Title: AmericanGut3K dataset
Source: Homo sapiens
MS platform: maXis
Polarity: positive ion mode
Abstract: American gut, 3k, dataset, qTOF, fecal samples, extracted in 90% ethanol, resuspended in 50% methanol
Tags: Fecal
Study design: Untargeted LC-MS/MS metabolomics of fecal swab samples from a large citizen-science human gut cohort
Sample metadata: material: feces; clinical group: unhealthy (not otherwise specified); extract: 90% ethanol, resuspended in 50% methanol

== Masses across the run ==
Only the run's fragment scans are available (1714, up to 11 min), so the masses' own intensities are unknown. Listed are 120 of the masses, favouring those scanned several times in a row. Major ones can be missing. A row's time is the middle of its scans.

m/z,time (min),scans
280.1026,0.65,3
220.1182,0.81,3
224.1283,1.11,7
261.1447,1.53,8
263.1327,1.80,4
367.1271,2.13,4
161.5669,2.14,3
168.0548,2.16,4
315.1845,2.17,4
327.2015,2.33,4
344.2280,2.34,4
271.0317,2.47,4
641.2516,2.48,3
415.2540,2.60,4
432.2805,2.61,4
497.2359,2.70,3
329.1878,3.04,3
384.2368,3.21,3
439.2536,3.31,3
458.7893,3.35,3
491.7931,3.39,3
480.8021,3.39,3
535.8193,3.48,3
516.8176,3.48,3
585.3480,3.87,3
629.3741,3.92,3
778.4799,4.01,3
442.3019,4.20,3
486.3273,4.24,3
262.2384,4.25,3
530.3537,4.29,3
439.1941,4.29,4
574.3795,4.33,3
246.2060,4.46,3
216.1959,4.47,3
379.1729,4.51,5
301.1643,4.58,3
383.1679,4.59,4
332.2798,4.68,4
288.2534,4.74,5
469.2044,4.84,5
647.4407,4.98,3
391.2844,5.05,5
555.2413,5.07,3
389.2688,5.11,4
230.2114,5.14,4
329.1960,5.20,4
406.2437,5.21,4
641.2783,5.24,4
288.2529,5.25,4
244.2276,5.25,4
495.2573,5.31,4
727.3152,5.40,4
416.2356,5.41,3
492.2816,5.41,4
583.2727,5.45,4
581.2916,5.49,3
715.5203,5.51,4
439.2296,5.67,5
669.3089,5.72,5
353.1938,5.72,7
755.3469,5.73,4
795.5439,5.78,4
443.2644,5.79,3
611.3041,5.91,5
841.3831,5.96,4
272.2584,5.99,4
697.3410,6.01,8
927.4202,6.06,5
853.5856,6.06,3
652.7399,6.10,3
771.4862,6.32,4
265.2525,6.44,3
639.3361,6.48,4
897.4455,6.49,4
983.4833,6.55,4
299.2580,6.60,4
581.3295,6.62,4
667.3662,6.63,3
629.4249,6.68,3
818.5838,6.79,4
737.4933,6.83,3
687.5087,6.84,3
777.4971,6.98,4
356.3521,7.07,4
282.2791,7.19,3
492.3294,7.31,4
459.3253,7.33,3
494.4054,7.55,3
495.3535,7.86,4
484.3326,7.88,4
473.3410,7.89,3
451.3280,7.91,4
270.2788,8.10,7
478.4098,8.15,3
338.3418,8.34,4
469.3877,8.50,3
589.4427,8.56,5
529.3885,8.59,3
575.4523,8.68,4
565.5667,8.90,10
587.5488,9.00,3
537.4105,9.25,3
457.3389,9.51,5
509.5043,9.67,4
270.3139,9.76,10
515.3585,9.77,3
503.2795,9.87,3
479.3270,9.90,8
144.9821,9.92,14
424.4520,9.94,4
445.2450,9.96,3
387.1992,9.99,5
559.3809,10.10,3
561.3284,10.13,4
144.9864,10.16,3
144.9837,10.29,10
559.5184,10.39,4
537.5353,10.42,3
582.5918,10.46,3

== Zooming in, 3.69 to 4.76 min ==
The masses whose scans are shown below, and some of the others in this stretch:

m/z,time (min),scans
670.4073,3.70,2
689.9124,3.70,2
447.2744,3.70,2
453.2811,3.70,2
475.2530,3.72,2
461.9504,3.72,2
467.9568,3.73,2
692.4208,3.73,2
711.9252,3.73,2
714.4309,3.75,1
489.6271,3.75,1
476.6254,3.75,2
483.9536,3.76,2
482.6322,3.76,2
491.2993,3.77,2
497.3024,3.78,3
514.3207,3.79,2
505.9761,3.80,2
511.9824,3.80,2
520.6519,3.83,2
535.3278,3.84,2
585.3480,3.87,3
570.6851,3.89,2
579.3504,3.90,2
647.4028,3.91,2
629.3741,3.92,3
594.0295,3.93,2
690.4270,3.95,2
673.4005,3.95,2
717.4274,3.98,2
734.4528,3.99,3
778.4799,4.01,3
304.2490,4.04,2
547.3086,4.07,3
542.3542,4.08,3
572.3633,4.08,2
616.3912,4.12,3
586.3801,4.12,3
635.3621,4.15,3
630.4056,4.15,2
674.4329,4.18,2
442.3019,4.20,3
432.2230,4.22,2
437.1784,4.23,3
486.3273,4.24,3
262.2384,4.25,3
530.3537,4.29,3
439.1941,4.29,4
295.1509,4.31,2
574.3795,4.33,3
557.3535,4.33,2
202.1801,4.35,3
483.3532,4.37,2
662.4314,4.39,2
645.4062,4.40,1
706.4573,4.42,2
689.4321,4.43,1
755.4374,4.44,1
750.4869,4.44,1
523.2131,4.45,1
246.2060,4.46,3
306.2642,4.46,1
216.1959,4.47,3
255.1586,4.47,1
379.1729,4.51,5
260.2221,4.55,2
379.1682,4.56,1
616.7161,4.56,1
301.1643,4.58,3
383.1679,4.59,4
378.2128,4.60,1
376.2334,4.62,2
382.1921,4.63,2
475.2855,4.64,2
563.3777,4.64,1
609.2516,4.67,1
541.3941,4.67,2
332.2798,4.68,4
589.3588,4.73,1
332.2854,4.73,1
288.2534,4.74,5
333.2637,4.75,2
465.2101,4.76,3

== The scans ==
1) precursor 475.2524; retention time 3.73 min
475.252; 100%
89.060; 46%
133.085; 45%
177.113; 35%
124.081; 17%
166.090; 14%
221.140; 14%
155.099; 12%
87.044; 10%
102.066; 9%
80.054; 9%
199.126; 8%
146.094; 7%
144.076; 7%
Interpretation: C21H40NaO10+; most likely C21H40O10 as [M+Na]+. No structure assigned. Another ion of the same compound would help confirm this.
Annotated peaks: 87.044 C4H7O2+; 89.060 C4H9O2+; 177.113 C8H17O4+; 475.252 C21H40NaO10+ (precursor)

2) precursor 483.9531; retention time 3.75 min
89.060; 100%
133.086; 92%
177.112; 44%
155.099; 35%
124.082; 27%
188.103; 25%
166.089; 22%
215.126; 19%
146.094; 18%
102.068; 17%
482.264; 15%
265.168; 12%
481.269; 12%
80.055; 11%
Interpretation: Low-mass fragments fit 89.060 C4H9O2+. Commonly read as 89.060 (polyethylene glycol unit), though other structures fit. No confident formula. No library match.

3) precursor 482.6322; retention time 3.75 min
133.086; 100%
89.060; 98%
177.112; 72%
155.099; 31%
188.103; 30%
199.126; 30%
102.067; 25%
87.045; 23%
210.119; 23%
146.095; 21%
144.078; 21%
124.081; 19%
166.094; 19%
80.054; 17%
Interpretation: Low-mass fragments fit 89.060 C4H9O2+, 87.045 C4H7O2+. Commonly read as 89.060 (polyethylene glycol unit), though other structures fit. No confident formula. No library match.

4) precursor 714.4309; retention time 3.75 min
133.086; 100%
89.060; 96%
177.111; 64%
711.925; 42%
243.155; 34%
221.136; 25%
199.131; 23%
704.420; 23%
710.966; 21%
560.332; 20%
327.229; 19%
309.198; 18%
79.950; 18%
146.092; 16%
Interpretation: Low-mass fragments fit 89.060 C4H9O2+. Commonly read as 89.060 (polyethylene glycol unit), though other structures fit. No confident formula. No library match.

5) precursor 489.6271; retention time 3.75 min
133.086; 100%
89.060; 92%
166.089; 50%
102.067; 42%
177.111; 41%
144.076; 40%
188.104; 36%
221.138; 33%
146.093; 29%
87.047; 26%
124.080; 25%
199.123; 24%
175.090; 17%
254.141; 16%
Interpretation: Low-mass fragments fit 89.060 C4H9O2+. Commonly read as 89.060 (polyethylene glycol unit), though other structures fit. No confident formula. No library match.

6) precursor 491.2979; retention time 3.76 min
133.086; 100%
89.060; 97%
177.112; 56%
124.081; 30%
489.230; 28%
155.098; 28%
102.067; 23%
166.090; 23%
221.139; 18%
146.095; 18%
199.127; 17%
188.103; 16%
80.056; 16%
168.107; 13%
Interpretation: Best ion formula, uncertain: C28H43O7+. This scan alone may not settle the call.

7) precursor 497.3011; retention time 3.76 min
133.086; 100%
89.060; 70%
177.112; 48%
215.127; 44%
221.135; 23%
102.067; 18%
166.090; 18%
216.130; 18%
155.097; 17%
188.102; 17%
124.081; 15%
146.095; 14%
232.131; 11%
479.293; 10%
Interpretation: Low-mass fragments fit 146.095 C10H12N+, 89.060 C4H9O2+. Commonly read as 89.060 (polyethylene glycol unit), though other structures fit. No confident formula. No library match.

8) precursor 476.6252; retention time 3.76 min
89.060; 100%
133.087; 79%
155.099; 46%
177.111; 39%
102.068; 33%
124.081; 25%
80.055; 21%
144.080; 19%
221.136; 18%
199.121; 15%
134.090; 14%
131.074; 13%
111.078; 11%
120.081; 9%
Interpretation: Low-mass fragments fit 144.080 C10H10N+, 120.081 C8H10N+, 89.060 C4H9O2+. Commonly read as 89.060 (polyethylene glycol unit), though other structures fit. No confident formula. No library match.

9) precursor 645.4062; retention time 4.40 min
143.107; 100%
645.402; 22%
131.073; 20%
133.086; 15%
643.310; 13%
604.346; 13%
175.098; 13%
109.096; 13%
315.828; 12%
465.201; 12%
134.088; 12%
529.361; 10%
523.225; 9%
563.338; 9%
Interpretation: Best ion formula, uncertain: C30H61O14+.

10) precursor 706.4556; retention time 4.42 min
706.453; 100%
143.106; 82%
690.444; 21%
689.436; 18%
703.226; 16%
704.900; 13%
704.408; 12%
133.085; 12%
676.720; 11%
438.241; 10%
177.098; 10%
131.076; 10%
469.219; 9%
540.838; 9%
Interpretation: Best ion formula, uncertain: C32H68NO15+. This scan alone may not settle the call.

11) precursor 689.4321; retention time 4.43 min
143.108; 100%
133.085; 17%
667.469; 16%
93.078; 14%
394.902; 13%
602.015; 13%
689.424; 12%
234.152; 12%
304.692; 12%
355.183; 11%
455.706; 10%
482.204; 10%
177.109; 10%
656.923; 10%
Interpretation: Best ion formula, uncertain: C32H65O15+. Another ion of the same compound would help confirm this.

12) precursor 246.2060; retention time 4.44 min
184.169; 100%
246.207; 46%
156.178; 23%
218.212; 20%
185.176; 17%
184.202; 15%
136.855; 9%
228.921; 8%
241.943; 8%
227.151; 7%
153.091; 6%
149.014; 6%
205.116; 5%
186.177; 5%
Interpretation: C13H28NO3+; most likely C13H27NO3 as [M+H]+. No structure assigned. This scan alone may not settle the call.
Annotated peaks: 184.169 C11H22NO+; 218.212 C12H28NO2+; 246.207 C13H28NO3+ (precursor)
Structure candidates for C13H27NO3 [M+H]+, most likely first: 0.10 N-[2-(2-hydroxyethoxy)ethyl]nonanamide, CCCCCCCCC(=O)NCCOCCO; 0.03 N-[3-(2-hydroxyethoxy)propyl]octanamide, CCCCCCCC(=O)NCCCOCCO; 0.87 something else

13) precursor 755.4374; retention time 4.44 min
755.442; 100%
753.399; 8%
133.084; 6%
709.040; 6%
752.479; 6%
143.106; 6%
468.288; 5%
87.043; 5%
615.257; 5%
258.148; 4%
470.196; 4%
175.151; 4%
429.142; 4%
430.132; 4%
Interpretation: Best ion formula, uncertain: C34H68NaO16+. Another ion of the same compound would help confirm this.

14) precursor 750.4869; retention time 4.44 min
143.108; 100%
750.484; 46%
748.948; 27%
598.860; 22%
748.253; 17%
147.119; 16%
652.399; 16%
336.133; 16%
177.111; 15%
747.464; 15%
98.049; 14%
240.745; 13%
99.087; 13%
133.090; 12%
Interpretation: Best ion formula, uncertain: C34H72NO16+. This scan alone may not settle the call.

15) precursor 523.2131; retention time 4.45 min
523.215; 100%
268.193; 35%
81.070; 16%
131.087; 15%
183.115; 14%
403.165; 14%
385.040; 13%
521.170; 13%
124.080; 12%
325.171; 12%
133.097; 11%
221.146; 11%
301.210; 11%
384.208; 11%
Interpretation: Best ion formula, uncertain: C24H36NaO11+. This scan alone may not settle the call.

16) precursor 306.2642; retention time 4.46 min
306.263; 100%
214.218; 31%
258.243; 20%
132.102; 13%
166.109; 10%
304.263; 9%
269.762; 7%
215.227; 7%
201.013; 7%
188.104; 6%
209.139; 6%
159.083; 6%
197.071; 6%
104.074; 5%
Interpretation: Best ion formula, uncertain: C16H36NO4+.

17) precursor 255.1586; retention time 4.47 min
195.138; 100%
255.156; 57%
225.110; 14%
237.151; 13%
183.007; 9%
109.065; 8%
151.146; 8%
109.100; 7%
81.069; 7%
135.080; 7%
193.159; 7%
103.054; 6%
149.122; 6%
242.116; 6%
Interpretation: Formula candidates: C14H23O4+, score 0.93. If right, neutral C14H22O4, [M+H]+. Assuming C14H23O4+: fragment formulas: 195.138 C12H19O2+, 193.159 C13H21O+, 135.080 C9H11O+, 109.100 C8H13+, 109.065 C7H9O+, 103.054 C8H7+, 81.069 C6H9+. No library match.

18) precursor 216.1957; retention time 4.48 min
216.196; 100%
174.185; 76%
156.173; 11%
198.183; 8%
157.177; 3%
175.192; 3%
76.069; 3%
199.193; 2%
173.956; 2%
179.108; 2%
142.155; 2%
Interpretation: C12H26NO2+; most likely C12H25NO2 as [M+H]+. No structure assigned. This scan alone may not settle the call.
Annotated peaks: 174.185 C10H24NO+; 216.196 C12H26NO2+ (precursor)

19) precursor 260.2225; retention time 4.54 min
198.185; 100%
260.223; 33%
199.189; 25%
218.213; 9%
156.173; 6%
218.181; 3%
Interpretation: Best ion formula, uncertain: C14H30NO3+. This scan alone may not settle the call.
Annotated peaks: 198.185 C12H24NO+; 260.223 C14H30NO3+ (precursor)
Structure candidates for C14H29NO3 [M+H]+, most likely first: 0.29 N-[2-(2-hydroxyethoxy)ethyl]decanamide, CCCCCCCCCC(=O)NCCOCCO; 0.71 something else

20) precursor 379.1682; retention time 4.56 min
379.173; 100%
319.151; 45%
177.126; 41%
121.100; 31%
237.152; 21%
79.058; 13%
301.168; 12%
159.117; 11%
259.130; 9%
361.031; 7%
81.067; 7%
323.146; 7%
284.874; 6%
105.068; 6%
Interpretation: Low-mass fragments fit 159.117 C12H15+, 121.100 C9H13+. No confident formula. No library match.

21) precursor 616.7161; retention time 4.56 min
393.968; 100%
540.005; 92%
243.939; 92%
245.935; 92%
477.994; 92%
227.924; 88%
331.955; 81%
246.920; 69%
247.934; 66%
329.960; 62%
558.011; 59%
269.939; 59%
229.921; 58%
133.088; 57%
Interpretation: Reads as inorganic or metal-containing ion.

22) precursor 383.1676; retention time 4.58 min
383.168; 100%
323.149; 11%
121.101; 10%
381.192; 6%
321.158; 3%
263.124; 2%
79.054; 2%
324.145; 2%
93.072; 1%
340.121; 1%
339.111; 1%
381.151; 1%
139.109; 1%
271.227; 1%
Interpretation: C17H28NaO8+; most likely C17H28O8 as [M+Na]+. No structure assigned. Likely class: Carboxylic acids and derivatives.
Annotated peaks: 79.054 C6H7+; 121.101 C9H13+; 139.109 C7H16NaO+; 263.124 C13H20NaO4+; 323.149 C17H23O6+; 383.168 C17H28NaO8+ (precursor)

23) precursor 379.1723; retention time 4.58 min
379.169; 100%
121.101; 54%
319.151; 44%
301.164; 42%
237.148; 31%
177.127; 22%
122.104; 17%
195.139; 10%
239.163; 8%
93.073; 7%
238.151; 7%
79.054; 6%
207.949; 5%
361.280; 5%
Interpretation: Best ion formula, uncertain: C18H28NaO7+.
Annotated peaks: 79.054 C6H7+; 121.101 C9H13+; 177.127 C12H17O+; 237.148 C14H21O3+; 239.163 C14H23O3+; 301.164 C15H25O6+; 319.151 C16H24NaO5+; 379.169 C18H28NaO7+ (precursor)

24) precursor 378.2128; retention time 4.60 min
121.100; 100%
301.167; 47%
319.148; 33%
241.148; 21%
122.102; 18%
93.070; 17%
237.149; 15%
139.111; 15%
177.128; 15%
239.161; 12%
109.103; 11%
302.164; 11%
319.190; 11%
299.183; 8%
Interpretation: Elutes with scan 22, and together they fit one molecule, C17H28O8, as [M+Na]+ there and [M+NH4]+ here. That would make the ion C17H32NO8+.

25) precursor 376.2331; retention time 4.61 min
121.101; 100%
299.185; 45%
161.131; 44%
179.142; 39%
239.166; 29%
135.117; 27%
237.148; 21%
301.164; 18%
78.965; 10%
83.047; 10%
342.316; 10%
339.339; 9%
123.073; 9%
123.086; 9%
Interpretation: Best ion formula, uncertain: C18H34NO7+.
Annotated peaks: 121.101 C9H13+; 135.117 C10H15+; 179.142 C12H19O+; 239.166 C17H21N+•; 299.185 C16H27O5+; 301.164 C15H25O6+

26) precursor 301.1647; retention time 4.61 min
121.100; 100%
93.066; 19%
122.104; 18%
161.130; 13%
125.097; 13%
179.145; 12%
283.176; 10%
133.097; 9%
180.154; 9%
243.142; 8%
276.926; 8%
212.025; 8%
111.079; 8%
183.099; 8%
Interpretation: Composition C15H25O6+; not identified further. This scan alone may not settle the call.
Annotated peaks: 111.079 C7H11O+; 121.100 C9H13+; 125.097 C8H13O+

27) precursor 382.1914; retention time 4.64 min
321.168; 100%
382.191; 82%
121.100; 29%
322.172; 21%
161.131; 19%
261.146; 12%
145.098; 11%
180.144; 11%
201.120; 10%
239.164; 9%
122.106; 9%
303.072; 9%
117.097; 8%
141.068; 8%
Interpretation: C18H30NaO7+; most likely C18H30O7 as [M+Na]+. No structure assigned. What was isolated is the M+1 isotope of that ion.

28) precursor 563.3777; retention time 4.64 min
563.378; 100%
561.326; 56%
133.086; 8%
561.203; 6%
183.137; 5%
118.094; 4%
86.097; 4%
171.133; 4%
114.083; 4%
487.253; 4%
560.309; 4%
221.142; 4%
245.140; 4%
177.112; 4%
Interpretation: Best ion formula, uncertain: C27H56NaO10+. Another ion of the same compound would help confirm this.

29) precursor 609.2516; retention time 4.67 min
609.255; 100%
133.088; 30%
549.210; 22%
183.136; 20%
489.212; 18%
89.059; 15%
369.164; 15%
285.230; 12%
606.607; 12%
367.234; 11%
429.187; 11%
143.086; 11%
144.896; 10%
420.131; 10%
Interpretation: Best ion formula, uncertain: C28H42NaO13+. This scan alone may not settle the call.

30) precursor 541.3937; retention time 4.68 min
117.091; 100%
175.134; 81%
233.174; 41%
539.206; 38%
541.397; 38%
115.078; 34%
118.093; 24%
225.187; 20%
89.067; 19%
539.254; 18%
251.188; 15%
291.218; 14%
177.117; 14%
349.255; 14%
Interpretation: [M+H]+ of C27H56O10, probably PPG (9), CC(O)COC(C)COC(C)COC(C)COC(C)COC(C)COC(C)COC(C)COC(C)CO.

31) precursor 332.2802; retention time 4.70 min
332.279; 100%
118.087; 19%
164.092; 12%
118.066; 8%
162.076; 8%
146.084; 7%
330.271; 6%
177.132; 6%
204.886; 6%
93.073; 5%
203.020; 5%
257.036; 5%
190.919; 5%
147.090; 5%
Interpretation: Best ion formula, uncertain: C18H38NO4+. This scan alone may not settle the call.

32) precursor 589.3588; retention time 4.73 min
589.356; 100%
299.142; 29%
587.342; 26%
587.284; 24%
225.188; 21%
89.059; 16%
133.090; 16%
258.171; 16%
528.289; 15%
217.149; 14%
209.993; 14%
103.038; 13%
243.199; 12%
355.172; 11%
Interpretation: Low-mass fragments fit 89.059 C4H9O2+. Commonly read as 89.059 (polyethylene glycol unit), though other structures fit. No confident formula. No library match.

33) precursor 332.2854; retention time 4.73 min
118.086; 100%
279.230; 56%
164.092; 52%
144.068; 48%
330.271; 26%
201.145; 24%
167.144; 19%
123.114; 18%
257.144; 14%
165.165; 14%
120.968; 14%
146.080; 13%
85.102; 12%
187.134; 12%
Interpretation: Low-mass fragments fit 118.086 C5H12NO2+. No confident formula. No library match.

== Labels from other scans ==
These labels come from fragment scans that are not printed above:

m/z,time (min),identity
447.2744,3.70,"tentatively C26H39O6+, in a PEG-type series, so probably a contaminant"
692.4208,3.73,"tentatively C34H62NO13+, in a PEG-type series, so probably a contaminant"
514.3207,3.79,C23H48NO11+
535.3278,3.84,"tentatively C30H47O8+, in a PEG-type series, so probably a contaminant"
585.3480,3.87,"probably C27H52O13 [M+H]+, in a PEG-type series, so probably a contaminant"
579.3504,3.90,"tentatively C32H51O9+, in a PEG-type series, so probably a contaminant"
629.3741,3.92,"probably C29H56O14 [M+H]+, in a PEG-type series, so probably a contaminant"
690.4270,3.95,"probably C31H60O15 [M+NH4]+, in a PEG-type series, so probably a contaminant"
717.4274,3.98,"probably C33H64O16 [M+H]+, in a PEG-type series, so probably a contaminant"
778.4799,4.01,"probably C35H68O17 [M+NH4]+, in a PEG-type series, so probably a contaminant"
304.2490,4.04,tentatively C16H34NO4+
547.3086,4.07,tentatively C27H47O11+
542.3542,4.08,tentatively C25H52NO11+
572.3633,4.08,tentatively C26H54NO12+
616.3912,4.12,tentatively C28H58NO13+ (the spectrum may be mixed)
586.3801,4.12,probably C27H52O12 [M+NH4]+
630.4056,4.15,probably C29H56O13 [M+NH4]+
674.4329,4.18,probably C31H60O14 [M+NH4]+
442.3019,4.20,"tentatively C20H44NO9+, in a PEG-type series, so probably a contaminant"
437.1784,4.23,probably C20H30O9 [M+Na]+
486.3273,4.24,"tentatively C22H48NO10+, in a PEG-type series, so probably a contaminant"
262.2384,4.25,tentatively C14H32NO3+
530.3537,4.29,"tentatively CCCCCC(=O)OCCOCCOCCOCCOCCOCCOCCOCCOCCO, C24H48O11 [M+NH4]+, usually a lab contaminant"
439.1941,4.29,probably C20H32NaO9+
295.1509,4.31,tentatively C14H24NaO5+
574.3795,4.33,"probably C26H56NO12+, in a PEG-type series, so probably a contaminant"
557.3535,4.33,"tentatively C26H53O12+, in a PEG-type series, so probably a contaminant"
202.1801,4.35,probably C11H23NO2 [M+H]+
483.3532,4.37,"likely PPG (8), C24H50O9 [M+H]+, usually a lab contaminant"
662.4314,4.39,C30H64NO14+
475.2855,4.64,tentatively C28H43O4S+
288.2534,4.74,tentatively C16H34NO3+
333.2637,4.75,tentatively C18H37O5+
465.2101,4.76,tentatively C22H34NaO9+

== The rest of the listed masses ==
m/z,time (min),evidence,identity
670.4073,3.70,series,"likely an ethoxylated polymer, in a series 44.026 Da apart in neutral mass"
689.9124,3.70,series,"likely an ethoxylated polymer, in a series 44.026 Da apart in neutral mass"
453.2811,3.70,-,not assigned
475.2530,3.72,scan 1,probably C21H40O10 [M+Na]+
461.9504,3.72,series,"likely an ethoxylated polymer, in a series 44.026 Da apart in neutral mass"
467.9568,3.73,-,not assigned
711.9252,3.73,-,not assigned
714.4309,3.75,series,"likely an ethoxylated polymer, in a series 44.026 Da apart in neutral mass"
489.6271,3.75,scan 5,not assigned
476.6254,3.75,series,"likely an ethoxylated polymer, in a series 44.026 Da apart in neutral mass"
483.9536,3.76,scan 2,not assigned
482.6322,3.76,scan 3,not assigned
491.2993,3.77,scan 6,"tentatively C28H43O7+, in a PEG-type series, so probably a contaminant"
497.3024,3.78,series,"likely an ethoxylated polymer, in a series 44.026 Da apart in neutral mass"
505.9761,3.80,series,"likely an ethoxylated polymer, in a series 44.026 Da apart in neutral mass"
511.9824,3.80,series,"likely an ethoxylated polymer, in a series 44.026 Da apart in neutral mass"
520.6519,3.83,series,"likely an ethoxylated polymer, in a series 44.026 Da apart in neutral mass"
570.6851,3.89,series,"likely an ethoxylated polymer, in a series 44.026 Da apart in neutral mass"
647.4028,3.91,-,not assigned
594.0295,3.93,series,"likely an ethoxylated polymer, in a series 44.026 Da apart in neutral mass"
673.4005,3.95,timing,"probably [M+H]+ of the molecule that gives 690.4270 (C31H60O15), in a PEG-type series, so probably a contaminant"
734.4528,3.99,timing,"probably [M+NH4]+ of the molecule that gives 717.4274 (C33H64O16), in a PEG-type series, so probably a contaminant"
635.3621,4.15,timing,probably [M+Na]+ of the molecule that gives 630.4056 (C29H56O13)
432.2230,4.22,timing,probably [M+NH4]+ of the molecule that gives 437.1784 (C20H30O9)
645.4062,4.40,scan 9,"tentatively C30H61O14+, in a PEG-type series, so probably a contaminant"
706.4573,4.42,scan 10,tentatively C32H68NO15+
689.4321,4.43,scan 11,"tentatively C32H65O15+, in a PEG-type series, so probably a contaminant"
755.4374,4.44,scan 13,tentatively C34H68NaO16+
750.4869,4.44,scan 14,tentatively C34H72NO16+
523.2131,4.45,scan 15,tentatively C24H36NaO11+
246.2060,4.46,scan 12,probably C13H27NO3 [M+H]+
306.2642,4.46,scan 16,tentatively C16H36NO4+
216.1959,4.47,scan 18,probably C12H25NO2 [M+H]+
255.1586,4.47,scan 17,not assigned
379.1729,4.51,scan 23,tentatively C18H28NaO7+
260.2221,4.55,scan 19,tentatively C14H30NO3+
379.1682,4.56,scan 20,not assigned
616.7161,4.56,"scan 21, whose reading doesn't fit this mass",not assigned
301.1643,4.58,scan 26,probably C15H25O6+
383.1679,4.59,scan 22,probably C17H28O8 [M+Na]+
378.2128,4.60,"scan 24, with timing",probably [M+NH4]+ of the molecule that gives 383.1679 (C17H28O8)
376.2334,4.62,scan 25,tentatively C18H34NO7+
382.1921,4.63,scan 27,perhaps an isotope peak of C18H30NaO7+
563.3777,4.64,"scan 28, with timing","probably [M+Na]+ of the molecule that gives 541.3941 (likely PPG (9)), usually a lab contaminant"
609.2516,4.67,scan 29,tentatively C28H42NaO13+
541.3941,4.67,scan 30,"likely PPG (9), C27H56O10 [M+H]+, usually a lab contaminant"
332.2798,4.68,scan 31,tentatively C18H38NO4+
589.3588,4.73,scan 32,not assigned
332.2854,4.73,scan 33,not assigned

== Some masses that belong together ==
- At 3.95 min, 2 masses probably come from one molecule, C31H60O15, in a PEG-type series, so probably a contaminant: 690.4270 [M+NH4]+ and 673.4005 [M+H]+.
- At 3.98 min, 2 masses probably come from one molecule, C33H64O16, in a PEG-type series, so probably a contaminant: 717.4274 [M+H]+ and 734.4528 [M+NH4]+.
- At 4.15 min, 2 masses probably come from one molecule, C29H56O13: 630.4056 [M+NH4]+ and 635.3621 [M+Na]+.
- At 4.23 min, 2 masses probably come from one molecule, C20H30O9: 437.1784 [M+Na]+ and 432.2230 [M+NH4]+.
- At 4.59 min, 2 masses probably come from one molecule, C17H28O8: 383.1679 [M+Na]+ and 378.2128 [M+NH4]+.
- At 4.67 min, 2 masses probably come from one molecule, likely PPG (9) (C27H56O10), usually a lab contaminant: 541.3941 [M+H]+ and 563.3777 [M+Na]+.